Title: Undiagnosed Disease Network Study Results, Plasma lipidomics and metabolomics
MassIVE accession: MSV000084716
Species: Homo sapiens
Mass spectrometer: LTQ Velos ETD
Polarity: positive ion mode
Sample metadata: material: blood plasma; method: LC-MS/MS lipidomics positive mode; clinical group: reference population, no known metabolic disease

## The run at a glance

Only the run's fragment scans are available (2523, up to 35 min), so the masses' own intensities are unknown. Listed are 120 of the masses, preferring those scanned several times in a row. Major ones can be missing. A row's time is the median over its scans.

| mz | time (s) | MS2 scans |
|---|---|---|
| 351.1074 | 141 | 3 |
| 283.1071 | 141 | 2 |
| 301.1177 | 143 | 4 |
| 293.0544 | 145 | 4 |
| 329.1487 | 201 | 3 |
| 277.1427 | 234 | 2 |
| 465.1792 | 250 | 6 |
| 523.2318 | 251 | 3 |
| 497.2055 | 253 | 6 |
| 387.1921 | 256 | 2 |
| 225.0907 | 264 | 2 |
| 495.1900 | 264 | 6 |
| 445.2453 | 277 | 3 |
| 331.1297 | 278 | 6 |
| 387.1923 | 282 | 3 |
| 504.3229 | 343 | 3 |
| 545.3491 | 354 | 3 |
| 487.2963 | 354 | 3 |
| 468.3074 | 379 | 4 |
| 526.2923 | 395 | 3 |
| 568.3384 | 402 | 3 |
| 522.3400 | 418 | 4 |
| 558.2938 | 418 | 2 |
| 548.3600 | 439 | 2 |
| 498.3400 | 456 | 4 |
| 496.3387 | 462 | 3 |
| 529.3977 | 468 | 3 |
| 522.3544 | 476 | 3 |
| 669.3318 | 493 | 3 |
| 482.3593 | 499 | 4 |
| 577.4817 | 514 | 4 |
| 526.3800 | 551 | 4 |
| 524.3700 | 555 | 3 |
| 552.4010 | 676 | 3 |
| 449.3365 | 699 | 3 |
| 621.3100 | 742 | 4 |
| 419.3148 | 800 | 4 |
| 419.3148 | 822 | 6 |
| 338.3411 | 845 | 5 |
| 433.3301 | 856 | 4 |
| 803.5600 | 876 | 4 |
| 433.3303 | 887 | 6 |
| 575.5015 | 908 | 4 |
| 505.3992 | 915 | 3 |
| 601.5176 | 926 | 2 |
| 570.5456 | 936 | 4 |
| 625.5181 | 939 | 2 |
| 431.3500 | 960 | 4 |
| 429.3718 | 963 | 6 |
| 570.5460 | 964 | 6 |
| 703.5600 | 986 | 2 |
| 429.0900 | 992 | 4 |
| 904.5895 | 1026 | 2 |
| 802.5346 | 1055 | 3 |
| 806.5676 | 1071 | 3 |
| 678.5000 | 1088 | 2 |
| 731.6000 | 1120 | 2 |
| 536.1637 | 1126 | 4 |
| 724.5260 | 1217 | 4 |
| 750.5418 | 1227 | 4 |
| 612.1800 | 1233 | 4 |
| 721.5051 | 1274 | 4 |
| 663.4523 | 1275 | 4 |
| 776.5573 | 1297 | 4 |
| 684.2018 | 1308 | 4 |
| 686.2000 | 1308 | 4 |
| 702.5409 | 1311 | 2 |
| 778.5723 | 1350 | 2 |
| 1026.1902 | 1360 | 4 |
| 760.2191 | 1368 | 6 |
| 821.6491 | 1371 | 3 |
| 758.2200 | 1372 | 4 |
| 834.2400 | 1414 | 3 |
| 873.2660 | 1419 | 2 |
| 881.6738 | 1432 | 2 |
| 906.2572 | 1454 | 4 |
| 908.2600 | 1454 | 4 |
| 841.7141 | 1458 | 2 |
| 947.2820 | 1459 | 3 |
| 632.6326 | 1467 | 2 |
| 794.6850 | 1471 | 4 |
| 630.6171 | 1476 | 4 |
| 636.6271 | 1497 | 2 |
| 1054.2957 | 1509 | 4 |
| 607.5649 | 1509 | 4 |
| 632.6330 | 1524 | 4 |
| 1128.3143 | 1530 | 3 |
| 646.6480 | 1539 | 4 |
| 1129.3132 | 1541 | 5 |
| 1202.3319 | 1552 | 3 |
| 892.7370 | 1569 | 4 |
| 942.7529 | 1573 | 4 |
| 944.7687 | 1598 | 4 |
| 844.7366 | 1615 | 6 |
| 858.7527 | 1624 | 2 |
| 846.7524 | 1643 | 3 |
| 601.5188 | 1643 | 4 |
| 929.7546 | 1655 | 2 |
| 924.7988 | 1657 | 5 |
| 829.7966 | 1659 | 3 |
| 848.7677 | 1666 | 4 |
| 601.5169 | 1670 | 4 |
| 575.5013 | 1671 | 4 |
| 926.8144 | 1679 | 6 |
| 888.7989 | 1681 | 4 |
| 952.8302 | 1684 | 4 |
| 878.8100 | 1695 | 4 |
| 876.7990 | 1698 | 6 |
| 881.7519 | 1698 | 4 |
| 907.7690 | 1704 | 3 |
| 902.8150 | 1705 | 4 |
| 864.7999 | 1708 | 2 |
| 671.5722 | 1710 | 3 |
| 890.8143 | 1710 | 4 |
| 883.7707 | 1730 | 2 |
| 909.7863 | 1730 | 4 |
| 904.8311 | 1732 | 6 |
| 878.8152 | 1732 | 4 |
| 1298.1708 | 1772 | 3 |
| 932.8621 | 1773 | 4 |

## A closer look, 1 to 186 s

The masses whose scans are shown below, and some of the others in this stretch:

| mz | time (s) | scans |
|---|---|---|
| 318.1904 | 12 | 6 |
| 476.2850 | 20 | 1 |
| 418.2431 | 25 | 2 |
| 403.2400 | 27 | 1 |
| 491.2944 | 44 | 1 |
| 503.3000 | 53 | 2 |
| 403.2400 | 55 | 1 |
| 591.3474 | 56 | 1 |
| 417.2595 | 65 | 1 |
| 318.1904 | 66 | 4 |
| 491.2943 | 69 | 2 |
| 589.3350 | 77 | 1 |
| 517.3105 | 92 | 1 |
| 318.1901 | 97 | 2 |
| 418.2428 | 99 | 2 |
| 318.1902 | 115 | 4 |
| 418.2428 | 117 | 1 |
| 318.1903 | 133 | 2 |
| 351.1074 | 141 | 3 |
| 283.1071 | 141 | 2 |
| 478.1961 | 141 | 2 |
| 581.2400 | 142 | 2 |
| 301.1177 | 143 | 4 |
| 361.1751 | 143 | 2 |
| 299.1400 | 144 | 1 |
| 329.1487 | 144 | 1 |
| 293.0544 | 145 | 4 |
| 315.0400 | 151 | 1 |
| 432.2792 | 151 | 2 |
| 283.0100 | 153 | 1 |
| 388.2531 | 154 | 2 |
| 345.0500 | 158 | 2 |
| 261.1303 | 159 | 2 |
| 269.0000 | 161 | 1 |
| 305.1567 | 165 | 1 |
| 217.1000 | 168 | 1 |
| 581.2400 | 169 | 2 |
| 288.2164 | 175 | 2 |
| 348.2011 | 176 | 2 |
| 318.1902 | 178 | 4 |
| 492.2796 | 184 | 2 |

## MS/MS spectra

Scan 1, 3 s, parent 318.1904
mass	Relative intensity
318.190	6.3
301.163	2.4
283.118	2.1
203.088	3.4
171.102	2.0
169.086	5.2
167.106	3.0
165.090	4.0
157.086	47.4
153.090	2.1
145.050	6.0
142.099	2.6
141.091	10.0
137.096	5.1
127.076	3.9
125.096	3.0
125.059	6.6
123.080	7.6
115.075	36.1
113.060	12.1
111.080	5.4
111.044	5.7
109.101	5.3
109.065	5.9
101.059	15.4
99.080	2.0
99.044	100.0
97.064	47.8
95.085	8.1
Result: Composition C15H28NO6+; not identified further.
Peak formulas, by exact mass: 95.085 C7H11+; 97.064 C6H9O+; 99.044 C5H7O2+; 101.059 C5H9O2+; 109.065 C7H9O+; 109.101 C8H13+; 111.044 C6H7O2+; 111.080 C7H11O+; 113.060 C6H9O2+; 115.075 C6H11O2+; 123.080 C8H11O+; 125.059 C7H9O2+; 137.096 C9H13O+; 141.091 C8H13O2+; 145.050 C6H9O4+; 157.086 C8H13O3+; 165.090 C10H13O2+; 169.086 C9H13O3+; 318.190 precursor

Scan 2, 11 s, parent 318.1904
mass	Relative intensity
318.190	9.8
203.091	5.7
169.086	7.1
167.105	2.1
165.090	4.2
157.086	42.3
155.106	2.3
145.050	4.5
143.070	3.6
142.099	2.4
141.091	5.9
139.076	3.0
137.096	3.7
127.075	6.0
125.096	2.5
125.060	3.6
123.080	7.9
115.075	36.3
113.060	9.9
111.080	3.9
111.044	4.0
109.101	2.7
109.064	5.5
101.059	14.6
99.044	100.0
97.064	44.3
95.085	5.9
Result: C15H28NO6+; most likely C15H24O6 as [M+NH4]+. No structure assigned.
Peak formulas, by exact mass: 95.085 C7H11+; 97.064 C6H9O+; 99.044 C5H7O2+; 101.059 C5H9O2+; 109.064 C7H9O+; 111.044 C6H7O2+; 113.060 C6H9O2+; 115.075 C6H11O2+; 123.080 C8H11O+; 127.075 C7H11O2+; 141.091 C8H13O2+; 145.050 C6H9O4+; 157.086 C8H13O3+; 165.090 C10H13O2+; 169.086 C9H13O3+; 203.091 C9H15O5+; 318.190 precursor

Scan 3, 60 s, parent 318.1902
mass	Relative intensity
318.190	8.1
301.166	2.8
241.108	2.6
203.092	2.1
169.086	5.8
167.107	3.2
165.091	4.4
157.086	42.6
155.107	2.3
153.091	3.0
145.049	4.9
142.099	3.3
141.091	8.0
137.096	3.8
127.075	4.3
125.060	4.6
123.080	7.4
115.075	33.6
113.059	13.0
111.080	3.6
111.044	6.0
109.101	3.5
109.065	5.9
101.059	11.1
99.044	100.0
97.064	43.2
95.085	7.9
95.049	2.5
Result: Composition C15H28NO6+; not identified further.
Peak formulas, by exact mass: 95.085 C7H11+; 97.064 C6H9O+; 99.044 C5H7O2+; 101.059 C5H9O2+; 109.065 C7H9O+; 111.044 C6H7O2+; 113.059 C6H9O2+; 115.075 C6H11O2+; 123.080 C8H11O+; 125.060 C7H9O2+; 127.075 C7H11O2+; 141.091 C8H13O2+; 145.049 C6H9O4+; 157.086 C8H13O3+; 165.091 C10H13O2+; 169.086 C9H13O3+; 318.190 precursor

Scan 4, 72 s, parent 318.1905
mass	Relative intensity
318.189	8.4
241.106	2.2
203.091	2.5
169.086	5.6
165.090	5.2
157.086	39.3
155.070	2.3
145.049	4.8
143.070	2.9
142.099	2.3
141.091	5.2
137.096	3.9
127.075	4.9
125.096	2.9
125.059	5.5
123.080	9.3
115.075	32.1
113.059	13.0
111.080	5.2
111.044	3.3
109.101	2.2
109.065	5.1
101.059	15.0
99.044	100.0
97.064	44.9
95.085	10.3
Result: C15H28NO6+; most likely C15H24O6 as [M+NH4]+. No structure assigned.
Peak formulas, by exact mass: 95.085 C7H11+; 97.064 C6H9O+; 99.044 C5H7O2+; 101.059 C5H9O2+; 109.065 C7H9O+; 111.080 C7H11O+; 113.059 C6H9O2+; 115.075 C6H11O2+; 123.080 C8H11O+; 125.059 C7H9O2+; 127.075 C7H11O2+; 141.091 C8H13O2+; 145.049 C6H9O4+; 157.086 C8H13O3+; 165.090 C10H13O2+; 169.086 C9H13O3+; 318.189 precursor

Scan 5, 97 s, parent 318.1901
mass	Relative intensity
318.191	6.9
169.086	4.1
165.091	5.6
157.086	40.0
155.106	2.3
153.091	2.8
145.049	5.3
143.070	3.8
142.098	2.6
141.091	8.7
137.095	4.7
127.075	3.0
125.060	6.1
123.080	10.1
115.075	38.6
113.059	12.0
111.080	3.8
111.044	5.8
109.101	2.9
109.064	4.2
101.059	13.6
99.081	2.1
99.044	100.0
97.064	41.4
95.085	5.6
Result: Composition C15H28NO6+; not identified further.
Peak formulas, by exact mass: 95.085 C7H11+; 97.064 C6H9O+; 99.044 C5H7O2+; 101.059 C5H9O2+; 109.064 C7H9O+; 111.044 C6H7O2+; 113.059 C6H9O2+; 115.075 C6H11O2+; 123.080 C8H11O+; 125.060 C7H9O2+; 137.095 C9H13O+; 141.091 C8H13O2+; 145.049 C6H9O4+; 157.086 C8H13O3+; 165.091 C10H13O2+; 169.086 C9H13O3+; 318.191 precursor

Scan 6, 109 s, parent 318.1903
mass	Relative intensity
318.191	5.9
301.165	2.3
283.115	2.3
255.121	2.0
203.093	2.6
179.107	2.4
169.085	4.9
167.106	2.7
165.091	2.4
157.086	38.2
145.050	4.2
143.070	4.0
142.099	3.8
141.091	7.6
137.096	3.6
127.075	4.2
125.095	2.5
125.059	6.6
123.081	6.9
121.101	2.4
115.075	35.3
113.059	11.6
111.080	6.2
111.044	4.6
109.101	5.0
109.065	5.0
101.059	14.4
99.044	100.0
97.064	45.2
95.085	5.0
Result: Composition C15H28NO6+; not identified further.
Peak formulas, by exact mass: 95.085 C7H11+; 97.064 C6H9O+; 99.044 C5H7O2+; 101.059 C5H9O2+; 109.065 C7H9O+; 109.101 C8H13+; 111.044 C6H7O2+; 111.080 C7H11O+; 113.059 C6H9O2+; 115.075 C6H11O2+; 123.081 C8H11O+; 125.059 C7H9O2+; 127.075 C7H11O2+; 141.091 C8H13O2+; 145.050 C6H9O4+; 157.086 C8H13O3+; 318.191 precursor

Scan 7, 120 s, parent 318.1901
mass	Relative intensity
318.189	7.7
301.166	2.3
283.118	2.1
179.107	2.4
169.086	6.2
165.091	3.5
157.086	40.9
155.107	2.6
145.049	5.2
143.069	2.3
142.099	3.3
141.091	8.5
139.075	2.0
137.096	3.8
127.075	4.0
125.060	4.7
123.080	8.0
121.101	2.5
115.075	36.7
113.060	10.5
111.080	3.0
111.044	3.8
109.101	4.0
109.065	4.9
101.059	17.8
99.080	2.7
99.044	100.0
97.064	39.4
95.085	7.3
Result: Composition C15H28NO6+; not identified further.
Peak formulas, by exact mass: 95.085 C7H11+; 97.064 C6H9O+; 99.044 C5H7O2+; 101.059 C5H9O2+; 109.065 C7H9O+; 113.060 C6H9O2+; 115.075 C6H11O2+; 123.080 C8H11O+; 125.060 C7H9O2+; 127.075 C7H11O2+; 141.091 C8H13O2+; 145.049 C6H9O4+; 157.086 C8H13O3+; 169.086 C9H13O3+; 318.189 precursor

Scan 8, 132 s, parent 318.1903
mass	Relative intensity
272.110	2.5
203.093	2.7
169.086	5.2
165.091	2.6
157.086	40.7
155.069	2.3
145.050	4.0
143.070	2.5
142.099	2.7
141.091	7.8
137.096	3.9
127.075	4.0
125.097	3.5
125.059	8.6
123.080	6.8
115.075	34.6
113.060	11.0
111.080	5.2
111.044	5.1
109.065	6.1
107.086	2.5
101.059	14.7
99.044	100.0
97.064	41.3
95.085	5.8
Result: C15H28NO6+; most likely C15H24O6 as [M+NH4]+. No structure assigned.
Peak formulas, by exact mass: 95.085 C7H11+; 97.064 C6H9O+; 99.044 C5H7O2+; 101.059 C5H9O2+; 109.065 C7H9O+; 111.044 C6H7O2+; 111.080 C7H11O+; 113.060 C6H9O2+; 115.075 C6H11O2+; 123.080 C8H11O+; 125.059 C7H9O2+; 127.075 C7H11O2+; 141.091 C8H13O2+; 157.086 C8H13O3+; 169.086 C9H13O3+

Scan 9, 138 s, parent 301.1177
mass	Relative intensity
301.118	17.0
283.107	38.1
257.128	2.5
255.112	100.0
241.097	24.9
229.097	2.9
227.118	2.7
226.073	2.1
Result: Composition C16H17N2O4+; not identified further.
Peak formulas, by exact mass: 241.097 C14H13N2O2+; 255.112 C15H15N2O2+; 283.107 C16H15N2O3+; 301.118 precursor

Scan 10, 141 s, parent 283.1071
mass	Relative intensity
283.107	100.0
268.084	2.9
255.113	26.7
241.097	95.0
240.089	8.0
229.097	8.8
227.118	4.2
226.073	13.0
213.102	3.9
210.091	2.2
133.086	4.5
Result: Tentative composition C16H15N2O3+. May be an in-source fragment.
Peak formulas, by exact mass: 213.102 C13H13N2O+; 226.073 C13H10N2O2+•; 227.118 C14H15N2O+; 229.097 C13H13N2O2+; 241.097 C14H13N2O2+; 255.113 C15H15N2O2+; 283.107 precursor

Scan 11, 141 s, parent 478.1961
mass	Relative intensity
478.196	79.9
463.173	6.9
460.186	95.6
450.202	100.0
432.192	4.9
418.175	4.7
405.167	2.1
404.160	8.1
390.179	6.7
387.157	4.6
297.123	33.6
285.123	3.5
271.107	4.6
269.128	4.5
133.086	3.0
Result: Composition C26H28N3O6+; not identified further. Likely class: Tetrapyrroles and derivatives.
Ranked candidates for C26H27N3O6 [M+H]+: C=CC1=C(C)C(=O)N=C1C=c1[nH]c(=Cc2[nH]c(C=O)c(C)c2CCC(=O)O)c(CCC(=O)O)c1C (in silico) (0.06); C=CC1=C(C)C(C=c2[nH]c(=Cc3[nH]c(C=O)c(C)c3CCC(=O)O)c(CCC(=O)O)c2C)=NC1=O (in silico) (0.06); something else (0.88)
Peak formulas, by exact mass: 269.128 C16H17N2O2+; 271.107 C15H15N2O3+; 297.123 C17H17N2O3+; 404.160 C23H22N3O4+; 418.175 C24H24N3O4+; 432.192 C25H26N3O4+; 450.202 C25H28N3O5+; 460.186 C26H26N3O5+; 478.196 precursor

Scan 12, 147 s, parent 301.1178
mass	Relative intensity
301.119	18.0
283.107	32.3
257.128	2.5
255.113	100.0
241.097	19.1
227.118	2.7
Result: Composition C16H17N2O4+; not identified further.
Peak formulas, by exact mass: 241.097 C14H13N2O2+; 255.113 C15H15N2O2+; 283.107 C16H15N2O3+; 301.119 precursor

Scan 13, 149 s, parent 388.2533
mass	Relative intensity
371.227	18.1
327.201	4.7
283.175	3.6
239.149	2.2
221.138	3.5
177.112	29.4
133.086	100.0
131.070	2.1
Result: C16H34O9, seen as [M+NH4]+; assigned to Octaethylene glycol, OCCOCCOCCOCCOCCOCCOCCOCCO. Likely class: Organooxygen compounds.
Ranked candidates for C16H34O9 [M+NH4]+: Octaethylene glycol, OCCOCCOCCOCCOCCOCCOCCOCCO (0.92); something else (0.08)
Peak formulas, by exact mass: 133.086 C6H13O3+ (*CCOCCOCCO); 177.112 C8H17O4+ (*CCOCCOCCOCCO); 327.201 C14H31O8+ (*OCCOCCOCCOCCOCCOCCOCCO); 371.227 C16H35O9+

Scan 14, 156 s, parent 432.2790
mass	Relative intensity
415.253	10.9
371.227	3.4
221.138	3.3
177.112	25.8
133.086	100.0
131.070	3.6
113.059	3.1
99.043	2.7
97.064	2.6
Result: C18H38O10, seen as [M+NH4]+; assigned to Nonaethylene glycol, OCCOCCOCCOCCOCCOCCOCCOCCOCCO. Likely class: Organooxygen compounds.
Ranked candidates for C18H38O10 [M+NH4]+: Nonaethylene glycol, OCCOCCOCCOCCOCCOCCOCCOCCOCCO (0.92); something else (0.08)
Peak formulas, by exact mass: 133.086 C6H13O3+ (*CCOCCOCCO); 177.112 C8H17O4+ (*CCOCCOCCOCCO); 415.253 C18H39O10+

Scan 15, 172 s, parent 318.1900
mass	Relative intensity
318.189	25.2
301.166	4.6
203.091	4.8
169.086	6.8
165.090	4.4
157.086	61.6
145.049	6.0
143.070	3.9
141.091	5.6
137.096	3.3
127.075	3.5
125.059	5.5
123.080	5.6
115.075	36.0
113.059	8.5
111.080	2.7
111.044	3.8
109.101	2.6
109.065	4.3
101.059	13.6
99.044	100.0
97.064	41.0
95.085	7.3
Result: Composition C15H28NO6+; not identified further.
Peak formulas, by exact mass: 95.085 C7H11+; 97.064 C6H9O+; 99.044 C5H7O2+; 101.059 C5H9O2+; 109.065 C7H9O+; 113.059 C6H9O2+; 115.075 C6H11O2+; 123.080 C8H11O+; 125.059 C7H9O2+; 141.091 C8H13O2+; 145.049 C6H9O4+; 157.086 C8H13O3+; 165.090 C10H13O2+; 169.086 C9H13O3+; 203.091 C9H15O5+; 318.189 precursor

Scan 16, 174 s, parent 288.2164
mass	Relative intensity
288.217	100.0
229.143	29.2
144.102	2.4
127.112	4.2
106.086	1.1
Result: Composition C15H30NO4+; not identified further.
Peak formulas, by exact mass: 127.112 C8H15O+; 144.102 C7H14NO2+; 229.143 C12H21O4+; 288.217 precursor

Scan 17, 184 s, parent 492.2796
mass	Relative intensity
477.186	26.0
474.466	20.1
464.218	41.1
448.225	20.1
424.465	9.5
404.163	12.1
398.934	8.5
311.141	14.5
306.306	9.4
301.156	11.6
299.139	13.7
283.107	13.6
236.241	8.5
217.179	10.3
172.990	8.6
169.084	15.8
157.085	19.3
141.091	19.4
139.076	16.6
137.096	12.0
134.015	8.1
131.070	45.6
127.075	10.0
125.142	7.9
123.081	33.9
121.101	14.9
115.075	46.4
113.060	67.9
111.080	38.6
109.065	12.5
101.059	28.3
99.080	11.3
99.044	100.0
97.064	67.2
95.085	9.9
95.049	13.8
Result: Composition C23H42NO10+; not identified further.
Peak formulas, by exact mass: 95.049 C6H7O+; 95.085 C7H11+; 97.064 C6H9O+; 99.044 C5H7O2+; 99.080 C6H11O+; 101.059 C5H9O2+; 109.065 C7H9O+; 111.080 C7H11O+; 113.060 C6H9O2+; 115.075 C6H11O2+; 121.101 C9H13+; 123.081 C8H11O+; 127.075 C7H11O2+; 131.070 C6H11O3+; 137.096 C9H13O+; 139.076 C8H11O2+; 141.091 C8H13O2+; 157.085 C8H13O3+; 217.179 C12H25O3+

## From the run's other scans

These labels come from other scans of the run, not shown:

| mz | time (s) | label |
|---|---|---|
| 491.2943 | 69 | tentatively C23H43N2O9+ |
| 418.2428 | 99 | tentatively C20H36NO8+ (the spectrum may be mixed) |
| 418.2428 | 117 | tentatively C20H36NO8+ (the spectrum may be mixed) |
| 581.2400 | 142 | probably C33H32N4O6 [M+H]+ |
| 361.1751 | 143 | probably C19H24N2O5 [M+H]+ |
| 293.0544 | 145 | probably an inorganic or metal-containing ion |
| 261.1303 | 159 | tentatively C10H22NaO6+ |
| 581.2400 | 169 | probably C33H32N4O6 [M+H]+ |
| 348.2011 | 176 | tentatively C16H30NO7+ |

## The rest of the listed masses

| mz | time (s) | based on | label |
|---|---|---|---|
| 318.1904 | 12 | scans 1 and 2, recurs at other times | probably C15H24O6 [M+NH4]+ (perhaps background, or a peak's tail) |
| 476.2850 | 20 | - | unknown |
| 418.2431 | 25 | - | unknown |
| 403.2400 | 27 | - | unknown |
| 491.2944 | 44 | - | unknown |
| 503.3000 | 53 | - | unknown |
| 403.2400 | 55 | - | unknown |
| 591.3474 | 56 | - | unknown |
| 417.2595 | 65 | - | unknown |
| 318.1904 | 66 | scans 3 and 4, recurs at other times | probably C15H24O6 [M+NH4]+ (perhaps background, or a peak's tail) |
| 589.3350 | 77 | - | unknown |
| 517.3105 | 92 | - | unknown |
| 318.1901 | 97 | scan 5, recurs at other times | C15H28NO6+ (perhaps background, or a peak's tail) |
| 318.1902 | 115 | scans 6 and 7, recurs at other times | C15H28NO6+ (perhaps background, or a peak's tail) |
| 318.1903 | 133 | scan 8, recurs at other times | probably C15H24O6 [M+NH4]+ (perhaps background, or a peak's tail) |
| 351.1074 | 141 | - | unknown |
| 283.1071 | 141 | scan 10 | tentatively C16H15N2O3+ |
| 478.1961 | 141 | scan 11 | C26H28N3O6+ |
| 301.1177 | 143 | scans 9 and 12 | C16H17N2O4+ |
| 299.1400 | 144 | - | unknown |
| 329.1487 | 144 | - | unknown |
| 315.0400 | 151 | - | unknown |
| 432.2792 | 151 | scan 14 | Nonaethylene glycol, C18H38O10 [M+NH4]+, usually a lab contaminant |
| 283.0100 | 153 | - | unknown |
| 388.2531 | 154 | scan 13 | Octaethylene glycol, C16H34O9 [M+NH4]+, usually a lab contaminant |
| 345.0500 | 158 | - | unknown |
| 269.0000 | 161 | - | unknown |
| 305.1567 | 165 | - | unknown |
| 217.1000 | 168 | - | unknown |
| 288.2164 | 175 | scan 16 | C15H30NO4+ |
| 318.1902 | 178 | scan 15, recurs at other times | C15H28NO6+ (perhaps background, or a peak's tail) |
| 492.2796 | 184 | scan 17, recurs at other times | C23H42NO10+ (perhaps background, or a peak's tail) |